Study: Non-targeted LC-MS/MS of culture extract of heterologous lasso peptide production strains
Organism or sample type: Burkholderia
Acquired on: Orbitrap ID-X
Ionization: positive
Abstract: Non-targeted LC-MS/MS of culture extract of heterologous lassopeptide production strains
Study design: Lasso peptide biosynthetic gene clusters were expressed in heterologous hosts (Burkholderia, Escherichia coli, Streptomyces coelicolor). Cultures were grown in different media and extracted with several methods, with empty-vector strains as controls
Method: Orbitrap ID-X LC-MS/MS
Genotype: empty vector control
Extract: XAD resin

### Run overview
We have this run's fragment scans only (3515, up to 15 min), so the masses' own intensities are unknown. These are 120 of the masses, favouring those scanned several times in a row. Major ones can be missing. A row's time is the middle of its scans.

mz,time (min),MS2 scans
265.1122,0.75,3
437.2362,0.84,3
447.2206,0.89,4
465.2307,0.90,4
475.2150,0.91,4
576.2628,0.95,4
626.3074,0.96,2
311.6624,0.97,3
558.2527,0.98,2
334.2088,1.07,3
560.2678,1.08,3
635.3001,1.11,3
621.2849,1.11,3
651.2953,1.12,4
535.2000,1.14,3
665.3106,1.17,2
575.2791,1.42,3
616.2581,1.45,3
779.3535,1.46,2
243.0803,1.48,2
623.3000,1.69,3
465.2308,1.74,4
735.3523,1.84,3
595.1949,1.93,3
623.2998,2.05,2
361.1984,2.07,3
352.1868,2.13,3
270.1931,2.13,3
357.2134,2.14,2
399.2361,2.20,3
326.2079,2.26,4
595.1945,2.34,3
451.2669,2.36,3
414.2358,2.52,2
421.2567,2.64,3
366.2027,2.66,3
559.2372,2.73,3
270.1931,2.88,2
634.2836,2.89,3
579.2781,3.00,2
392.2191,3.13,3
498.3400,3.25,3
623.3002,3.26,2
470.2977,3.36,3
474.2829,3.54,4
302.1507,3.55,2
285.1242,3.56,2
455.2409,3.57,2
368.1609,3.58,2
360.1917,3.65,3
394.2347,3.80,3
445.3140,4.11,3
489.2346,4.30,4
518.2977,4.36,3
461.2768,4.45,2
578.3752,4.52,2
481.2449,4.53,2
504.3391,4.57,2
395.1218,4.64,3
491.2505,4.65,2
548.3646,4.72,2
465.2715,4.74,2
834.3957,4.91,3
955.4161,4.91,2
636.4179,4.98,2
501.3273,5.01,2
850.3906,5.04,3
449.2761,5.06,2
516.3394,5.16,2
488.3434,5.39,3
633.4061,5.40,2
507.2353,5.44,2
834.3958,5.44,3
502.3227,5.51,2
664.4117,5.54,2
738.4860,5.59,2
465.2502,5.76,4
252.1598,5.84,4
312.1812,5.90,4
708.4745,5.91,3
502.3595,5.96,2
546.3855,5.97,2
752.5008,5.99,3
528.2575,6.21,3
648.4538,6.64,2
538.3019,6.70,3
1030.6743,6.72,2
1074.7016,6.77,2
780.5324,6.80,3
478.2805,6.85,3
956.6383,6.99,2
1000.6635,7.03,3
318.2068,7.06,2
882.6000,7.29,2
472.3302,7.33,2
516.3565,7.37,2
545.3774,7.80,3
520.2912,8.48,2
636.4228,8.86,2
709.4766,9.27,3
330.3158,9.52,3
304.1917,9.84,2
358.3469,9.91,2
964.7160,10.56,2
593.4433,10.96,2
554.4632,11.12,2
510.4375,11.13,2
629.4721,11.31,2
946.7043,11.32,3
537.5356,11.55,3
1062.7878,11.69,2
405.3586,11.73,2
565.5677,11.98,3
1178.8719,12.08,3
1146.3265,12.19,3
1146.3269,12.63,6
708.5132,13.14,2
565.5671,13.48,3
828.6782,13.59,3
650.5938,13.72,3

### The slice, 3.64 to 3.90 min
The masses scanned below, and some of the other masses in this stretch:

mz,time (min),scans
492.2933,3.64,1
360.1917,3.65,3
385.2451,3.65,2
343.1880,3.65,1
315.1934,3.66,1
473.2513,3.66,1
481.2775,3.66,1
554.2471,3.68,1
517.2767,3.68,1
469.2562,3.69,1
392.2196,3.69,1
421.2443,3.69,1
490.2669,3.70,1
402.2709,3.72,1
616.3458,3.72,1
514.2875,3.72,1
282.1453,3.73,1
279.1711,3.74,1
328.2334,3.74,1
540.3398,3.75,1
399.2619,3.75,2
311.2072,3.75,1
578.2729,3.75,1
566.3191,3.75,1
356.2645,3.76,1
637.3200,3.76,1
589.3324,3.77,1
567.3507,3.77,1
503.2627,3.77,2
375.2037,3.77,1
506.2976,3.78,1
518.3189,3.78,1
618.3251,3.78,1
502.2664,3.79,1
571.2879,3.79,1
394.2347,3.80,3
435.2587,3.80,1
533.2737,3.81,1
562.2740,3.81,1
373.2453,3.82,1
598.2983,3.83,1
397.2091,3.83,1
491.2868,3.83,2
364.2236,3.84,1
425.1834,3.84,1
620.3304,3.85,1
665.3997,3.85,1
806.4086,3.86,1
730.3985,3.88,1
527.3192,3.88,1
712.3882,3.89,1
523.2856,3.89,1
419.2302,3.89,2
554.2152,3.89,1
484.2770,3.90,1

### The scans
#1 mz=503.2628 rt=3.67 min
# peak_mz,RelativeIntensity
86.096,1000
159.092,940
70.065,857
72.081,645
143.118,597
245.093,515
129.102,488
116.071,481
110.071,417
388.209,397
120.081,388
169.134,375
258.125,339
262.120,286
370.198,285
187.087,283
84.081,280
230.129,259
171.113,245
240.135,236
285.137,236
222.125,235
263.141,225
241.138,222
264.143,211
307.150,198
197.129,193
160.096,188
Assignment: Best ion formula, uncertain: C24H43N2O5S2+. This spectrum alone may not be enough to confirm it. Estimated probability 0.59.

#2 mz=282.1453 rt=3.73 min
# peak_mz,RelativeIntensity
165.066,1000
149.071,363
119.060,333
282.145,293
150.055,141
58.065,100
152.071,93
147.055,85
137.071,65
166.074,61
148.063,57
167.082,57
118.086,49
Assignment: Best ion formula, uncertain: C13H20N3O4+. Estimated probability 0.64.

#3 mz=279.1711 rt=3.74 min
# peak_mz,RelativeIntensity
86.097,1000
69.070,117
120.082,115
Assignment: Likely H-Leu-Phe-OH, CC(C)CC(N)C(=O)NC(Cc1ccccc1)C(=O)O or a close isomer (C15H22N2O3, [M+H]+). Estimated probability 0.73. Class: Carboxylic acids and derivatives.
Ranked candidates for C15H22N2O3 [M+H]+:
- H-Leu-Phe-OH, CC(C)CC(N)C(=O)NC(Cc1ccccc1)C(=O)O (34%)
- H-Ile-Phe, CCC(C)C(N)C(=O)NC(Cc1ccccc1)C(=O)O (6%)
- something else (60%)

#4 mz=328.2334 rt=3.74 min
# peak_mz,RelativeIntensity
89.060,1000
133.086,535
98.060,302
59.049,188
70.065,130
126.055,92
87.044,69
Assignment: Ion formula C14H34NO7+; adduct and structure open. Estimated probability 1.00. Class: Organooxygen compounds.

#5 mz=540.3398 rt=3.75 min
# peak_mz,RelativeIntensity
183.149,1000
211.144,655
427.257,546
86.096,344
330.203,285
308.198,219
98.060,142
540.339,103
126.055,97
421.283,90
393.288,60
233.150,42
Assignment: C26H46N5O7+; most likely C26H45N5O7 as [M+H]+. No structure assigned. Estimated probability 1.00.
Ranked candidates for C26H45N5O7 [M+H]+:
- CCC(C)C(N)C(=O)N1CCCC1C(=O)N1CCCC1C(=O)NC(CC(C)C)C(=O)NC(C(=O)O)C(C)O (46%)
- CCC(C)C(N)C(=O)N1CCCC1C(=O)N1CCCC1C(=O)NC(C(=O)NC(C(=O)O)C(C)O)C(C)CC (in silico) (4%)
- CC(C)CC(N)C(=O)N1CCCC1C(=O)N1CCCC1C(=O)NC(CC(C)C)C(=O)NC(C(=O)O)C(C)O (in silico) (3%)
- something else (47%)

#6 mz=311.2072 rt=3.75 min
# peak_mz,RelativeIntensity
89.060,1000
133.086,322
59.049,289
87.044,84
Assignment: C14H31O7+; most likely C14H30O7 as [M+H]+. No structure assigned. Estimated probability 0.99.
Ranked candidates for C14H30O7 [M+H]+:
- CC(O)COC(C)COCCOCCOCCOCCO (in silico) (8%)
- CC(CO)OCC(C)OCCOCCOCCOCCO (in silico) (7%)
- CC(O)COCCOCCOCCOCCOCC(C)O (in silico) (3%)
- something else (82%)

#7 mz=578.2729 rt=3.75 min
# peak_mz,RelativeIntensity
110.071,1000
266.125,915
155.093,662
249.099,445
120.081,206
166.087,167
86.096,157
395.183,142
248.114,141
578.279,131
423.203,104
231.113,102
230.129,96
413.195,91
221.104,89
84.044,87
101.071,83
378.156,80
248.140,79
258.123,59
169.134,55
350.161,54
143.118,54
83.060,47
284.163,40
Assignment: C29H36N7O6+; most likely C29H35N7O6 as [M+H]+. No structure assigned. Estimated probability 1.00. Class: Polypeptides.
Ranked candidates for C29H35N7O6 [M+H]+:
- NC(=O)CCC(NC(=O)C(N)Cc1cnc[nH]1)C(=O)NC(Cc1ccccc1)C(=O)NC(Cc1ccccc1)C(=O)O (in silico) (23%)
- something else (77%)

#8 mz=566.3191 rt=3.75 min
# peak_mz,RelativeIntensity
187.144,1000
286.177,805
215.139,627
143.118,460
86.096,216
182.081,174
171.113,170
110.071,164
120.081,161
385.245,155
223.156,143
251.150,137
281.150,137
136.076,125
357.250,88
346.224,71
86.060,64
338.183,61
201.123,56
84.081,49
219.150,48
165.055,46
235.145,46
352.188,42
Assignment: C27H44N5O8+; most likely C27H43N5O8 as [M+H]+. No structure assigned. Estimated probability 0.81.

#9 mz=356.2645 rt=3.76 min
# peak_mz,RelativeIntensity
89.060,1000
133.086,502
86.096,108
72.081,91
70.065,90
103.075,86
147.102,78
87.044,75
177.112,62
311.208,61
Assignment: Best ion formula, uncertain: C16H38NO7+. Estimated probability 0.70. Class: Organooxygen compounds.

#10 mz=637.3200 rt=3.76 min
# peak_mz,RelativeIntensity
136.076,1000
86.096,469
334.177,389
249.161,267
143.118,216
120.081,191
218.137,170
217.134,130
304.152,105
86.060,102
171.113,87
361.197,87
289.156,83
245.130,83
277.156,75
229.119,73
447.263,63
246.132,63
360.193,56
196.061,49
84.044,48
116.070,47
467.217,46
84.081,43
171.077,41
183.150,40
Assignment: Low-mass fragments fit 143.118 C7H15N2O+, 136.076 C8H10NO+, 120.081 C8H10N+, 86.096 C5H12N+, 86.060 C4H8NO+. Often a marker: 136.076 (tyrosine immonium), 120.081 (phenylalanine immonium), 86.096 (leucine or isoleucine immonium); isomers are possible.

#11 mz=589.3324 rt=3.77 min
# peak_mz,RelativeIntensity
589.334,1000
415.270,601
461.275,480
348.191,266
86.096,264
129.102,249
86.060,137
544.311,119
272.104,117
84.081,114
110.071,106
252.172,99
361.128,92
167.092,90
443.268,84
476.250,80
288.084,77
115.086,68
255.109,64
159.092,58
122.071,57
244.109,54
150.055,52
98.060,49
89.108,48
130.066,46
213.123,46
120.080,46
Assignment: Neutral losses: CH3NO to 544.311. Best ion formula, uncertain: C27H46N6NaO7+. Another ion of the same compound would help confirm this. Estimated probability 0.74.

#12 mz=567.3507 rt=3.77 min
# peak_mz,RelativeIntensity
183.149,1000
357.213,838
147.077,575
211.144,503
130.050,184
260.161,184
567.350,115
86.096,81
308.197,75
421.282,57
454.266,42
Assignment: Best ion formula, uncertain: C27H47N6O7+. Estimated probability 0.76.
Ranked candidates for C27H46N6O7 [M+H]+:
- CCC(C)C(NC(=O)C1CCCN1)C(=O)NC(CCC(N)=O)C(=O)NC(C(=O)N1CCCC1C(=O)O)C(C)CC (in silico) (11%)
- something else (89%)

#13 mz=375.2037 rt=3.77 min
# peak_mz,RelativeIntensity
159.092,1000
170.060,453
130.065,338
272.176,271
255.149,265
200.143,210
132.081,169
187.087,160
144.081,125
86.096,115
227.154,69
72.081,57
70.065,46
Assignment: Tentatively CCC(C)C(NC(=O)C(N)Cc1c[nH]c2ccccc12)C(=O)NCC(=O)O or a related isomer (C19H26N4O4, [M+H]+). Estimated probability 0.52.

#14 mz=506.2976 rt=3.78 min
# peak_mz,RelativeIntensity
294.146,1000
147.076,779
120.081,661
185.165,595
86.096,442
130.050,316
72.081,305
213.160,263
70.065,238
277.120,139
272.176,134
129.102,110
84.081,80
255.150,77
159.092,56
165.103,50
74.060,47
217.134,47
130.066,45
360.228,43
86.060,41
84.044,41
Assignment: C25H40N5O6+; most likely C25H39N5O6 as [M+H]+. No structure assigned. Estimated probability 0.99. Class: Polypeptides.
Ranked candidates for C25H39N5O6 [M+H]+:
- CCC(C)C(NC(=O)C(N)C(C)C)C(=O)NC(Cc1ccccc1)C(=O)NC(CCC(N)=O)C(=O)O (in silico) (12%)
- CC(C)CC(NC(=O)C(N)C(C)C)C(=O)NC(Cc1ccccc1)C(=O)NC(CCC(N)=O)C(=O)O (in silico) (6%)
- something else (82%)

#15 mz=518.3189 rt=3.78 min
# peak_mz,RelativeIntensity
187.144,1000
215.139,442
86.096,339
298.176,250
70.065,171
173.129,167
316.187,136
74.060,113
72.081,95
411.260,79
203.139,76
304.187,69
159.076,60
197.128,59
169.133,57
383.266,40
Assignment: C23H44N5O8+; most likely C23H43N5O8 as [M+H]+. No structure assigned. Estimated probability 0.97.

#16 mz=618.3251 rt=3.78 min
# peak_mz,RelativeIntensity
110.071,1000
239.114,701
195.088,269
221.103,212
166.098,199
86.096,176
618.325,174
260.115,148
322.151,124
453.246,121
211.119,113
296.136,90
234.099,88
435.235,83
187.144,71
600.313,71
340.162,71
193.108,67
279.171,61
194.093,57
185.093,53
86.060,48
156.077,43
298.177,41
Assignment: C29H44N7O8+; most likely C29H43N7O8 as [M+H]+. No structure assigned. Estimated probability 0.99. Class: Carboxylic acids and derivatives.
Ranked candidates for C29H43N7O8 [M+H]+:
- CC(C)CC(NC(=O)C(NC(=O)C(NC(=O)C(N)Cc1cnc[nH]1)C(C)O)C(C)O)C(=O)NC(Cc1ccccc1)C(=O)O (in silico) (12%)
- CCC(C)C(NC(=O)C(NC(=O)C(Cc1cnc[nH]1)NC(=O)C(N)C(C)O)C(C)O)C(=O)NC(Cc1ccccc1)C(=O)O (in silico) (5%)
- CCC(C)C(NC(=O)C(NC(=O)C(NC(=O)C(N)Cc1cnc[nH]1)C(C)O)C(C)O)C(=O)NC(Cc1ccccc1)C(=O)O (in silico) (3%)
- something else (80%)

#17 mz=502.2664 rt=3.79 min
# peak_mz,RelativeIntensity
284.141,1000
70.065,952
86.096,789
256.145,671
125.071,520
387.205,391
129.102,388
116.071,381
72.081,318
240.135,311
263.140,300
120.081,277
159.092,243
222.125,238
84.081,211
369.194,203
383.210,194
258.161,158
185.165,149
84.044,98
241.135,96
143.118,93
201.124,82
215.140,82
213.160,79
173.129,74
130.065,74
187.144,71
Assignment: C25H36N5O6+; most likely C25H35N5O6 as [M+H]+. No structure assigned. A better scan would help confirm this. Estimated probability 0.85.
Ranked candidates for C25H35N5O6 [M+H]+:
- NCCCCC(NC(=O)C1CCC(=O)N1)C(=O)NC(Cc1ccccc1)C(=O)N1CCCC1C(=O)O (in silico) (16%)
- something else (84%)

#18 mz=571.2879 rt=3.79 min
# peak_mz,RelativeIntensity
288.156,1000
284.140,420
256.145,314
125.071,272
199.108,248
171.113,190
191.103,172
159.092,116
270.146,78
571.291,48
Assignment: Best ion formula, uncertain: C28H39N6O7+. Estimated probability 0.62.

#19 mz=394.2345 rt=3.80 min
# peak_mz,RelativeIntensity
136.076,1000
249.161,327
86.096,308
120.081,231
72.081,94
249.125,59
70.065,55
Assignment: C20H32N3O5+; most likely C20H31N3O5 as [M+H]+. No structure assigned. Estimated probability 0.98.
Ranked candidates for C20H31N3O5 [M+H]+:
- Tyr-Val-Leu, CC(C)CC(NC(=O)C(NC(=O)C(N)Cc1ccc(O)cc1)C(C)C)C(=O)O (7%)
- Val-Tyr-Ile, CCC(C)C(NC(=O)C(Cc1ccc(O)cc1)NC(=O)C(N)C(C)C)C(=O)O (3%)
- something else (90%)

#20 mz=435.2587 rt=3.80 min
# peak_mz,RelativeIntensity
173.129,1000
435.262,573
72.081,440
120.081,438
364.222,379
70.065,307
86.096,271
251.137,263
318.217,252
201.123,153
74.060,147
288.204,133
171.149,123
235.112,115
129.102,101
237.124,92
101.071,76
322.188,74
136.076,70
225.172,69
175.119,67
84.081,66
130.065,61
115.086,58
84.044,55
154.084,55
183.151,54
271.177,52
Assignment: Low-mass fragments fit 173.129 C8H17N2O2+, 120.081 C8H10N+, 86.096 C5H12N+, 72.081 C4H10N+, 70.065 C4H8N+. Often a marker: 120.081 (phenylalanine immonium), 86.096 (leucine or isoleucine immonium), 70.065 (proline immonium); isomers are possible.

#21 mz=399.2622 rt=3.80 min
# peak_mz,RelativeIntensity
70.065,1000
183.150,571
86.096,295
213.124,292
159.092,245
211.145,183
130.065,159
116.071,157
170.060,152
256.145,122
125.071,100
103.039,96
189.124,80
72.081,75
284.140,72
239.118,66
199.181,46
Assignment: Best ion formula, uncertain: C19H35N4O5+. A better scan would help confirm this. Estimated probability 0.67.

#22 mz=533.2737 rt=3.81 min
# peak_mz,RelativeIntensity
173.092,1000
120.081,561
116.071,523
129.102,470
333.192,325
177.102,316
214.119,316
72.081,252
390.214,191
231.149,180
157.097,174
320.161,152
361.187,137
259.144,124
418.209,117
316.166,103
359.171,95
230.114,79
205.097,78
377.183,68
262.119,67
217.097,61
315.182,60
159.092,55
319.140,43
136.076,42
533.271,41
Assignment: Best ion formula, uncertain: C25H37N6O7+. Estimated probability 0.57.

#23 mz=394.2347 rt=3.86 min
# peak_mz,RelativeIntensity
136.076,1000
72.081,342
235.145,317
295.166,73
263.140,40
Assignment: Tentatively Tyr-Val-Leu, CC(C)CC(NC(=O)C(NC(=O)C(N)Cc1ccc(O)cc1)C(C)C)C(=O)O or a related isomer (C20H31N3O5, [M+H]+). Estimated probability 0.52.
Ranked candidates for C20H31N3O5 [M+H]+:
- Tyr-Val-Leu, CC(C)CC(NC(=O)C(NC(=O)C(N)Cc1ccc(O)cc1)C(C)C)C(=O)O (25%)
- Tyr-Val-Ile, CCC(C)C(NC(=O)C(NC(=O)C(N)Cc1ccc(O)cc1)C(C)C)C(=O)O (7%)
- something else (68%)

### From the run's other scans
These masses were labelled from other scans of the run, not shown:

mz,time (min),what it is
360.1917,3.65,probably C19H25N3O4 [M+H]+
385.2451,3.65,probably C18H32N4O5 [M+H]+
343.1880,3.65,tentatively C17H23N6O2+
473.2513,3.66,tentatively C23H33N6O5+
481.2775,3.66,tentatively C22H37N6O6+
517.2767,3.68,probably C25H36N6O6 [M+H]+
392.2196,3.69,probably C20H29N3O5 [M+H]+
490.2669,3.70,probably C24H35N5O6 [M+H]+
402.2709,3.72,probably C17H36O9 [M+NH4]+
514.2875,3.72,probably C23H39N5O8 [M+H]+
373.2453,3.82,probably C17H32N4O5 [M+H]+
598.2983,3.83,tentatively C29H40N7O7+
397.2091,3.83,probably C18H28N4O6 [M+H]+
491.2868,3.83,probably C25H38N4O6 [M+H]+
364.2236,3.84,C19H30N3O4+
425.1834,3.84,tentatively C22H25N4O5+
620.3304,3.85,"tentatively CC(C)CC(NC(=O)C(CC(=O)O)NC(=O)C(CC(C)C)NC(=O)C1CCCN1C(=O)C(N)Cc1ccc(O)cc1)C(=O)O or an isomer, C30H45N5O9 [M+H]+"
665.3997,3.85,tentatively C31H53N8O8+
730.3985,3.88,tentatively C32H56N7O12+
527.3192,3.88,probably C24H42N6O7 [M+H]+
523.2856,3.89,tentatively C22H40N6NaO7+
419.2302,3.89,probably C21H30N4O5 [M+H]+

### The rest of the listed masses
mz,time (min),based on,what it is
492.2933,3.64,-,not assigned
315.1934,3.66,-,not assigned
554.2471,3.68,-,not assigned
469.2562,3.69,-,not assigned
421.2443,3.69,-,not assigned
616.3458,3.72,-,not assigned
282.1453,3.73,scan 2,tentatively C13H20N3O4+
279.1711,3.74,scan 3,"likely H-Leu-Phe-OH or an isomer, C15H22N2O3 [M+H]+"
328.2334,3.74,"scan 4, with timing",probably [M+NH4]+ of the molecule that gives 311.2072 (C14H30O7)
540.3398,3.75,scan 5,probably C26H45N5O7 [M+H]+
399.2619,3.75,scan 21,tentatively C19H35N4O5+
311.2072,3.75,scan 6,probably C14H30O7 [M+H]+
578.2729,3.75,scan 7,probably C29H35N7O6 [M+H]+
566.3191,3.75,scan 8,probably C27H43N5O8 [M+H]+
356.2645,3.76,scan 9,tentatively C16H38NO7+
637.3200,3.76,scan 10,not assigned
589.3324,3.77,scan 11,tentatively C27H46N6NaO7+
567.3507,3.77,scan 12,tentatively C27H47N6O7+
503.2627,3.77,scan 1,tentatively C24H43N2O5S2+
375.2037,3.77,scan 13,"tentatively CCC(C)C(NC(=O)C(N)Cc1c[nH]c2ccccc12)C(=O)NCC(=O)O or an isomer, C19H26N4O4 [M+H]+"
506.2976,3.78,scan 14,probably C25H39N5O6 [M+H]+
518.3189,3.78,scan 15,probably C23H43N5O8 [M+H]+
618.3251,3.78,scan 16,probably C29H43N7O8 [M+H]+
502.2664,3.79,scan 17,probably C25H35N5O6 [M+H]+
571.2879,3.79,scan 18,tentatively C28H39N6O7+
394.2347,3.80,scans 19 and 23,"tentatively Tyr-Val-Leu or an isomer, C20H31N3O5 [M+H]+"
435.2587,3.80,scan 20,not assigned
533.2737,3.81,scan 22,tentatively C25H37N6O7+
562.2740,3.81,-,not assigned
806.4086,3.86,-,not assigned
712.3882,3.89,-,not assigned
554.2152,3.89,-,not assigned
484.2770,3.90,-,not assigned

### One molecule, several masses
- At 3.75 min, 2 masses probably come from one molecule, C14H30O7: 311.2072 [M+H]+ and 328.2334 [M+NH4]+.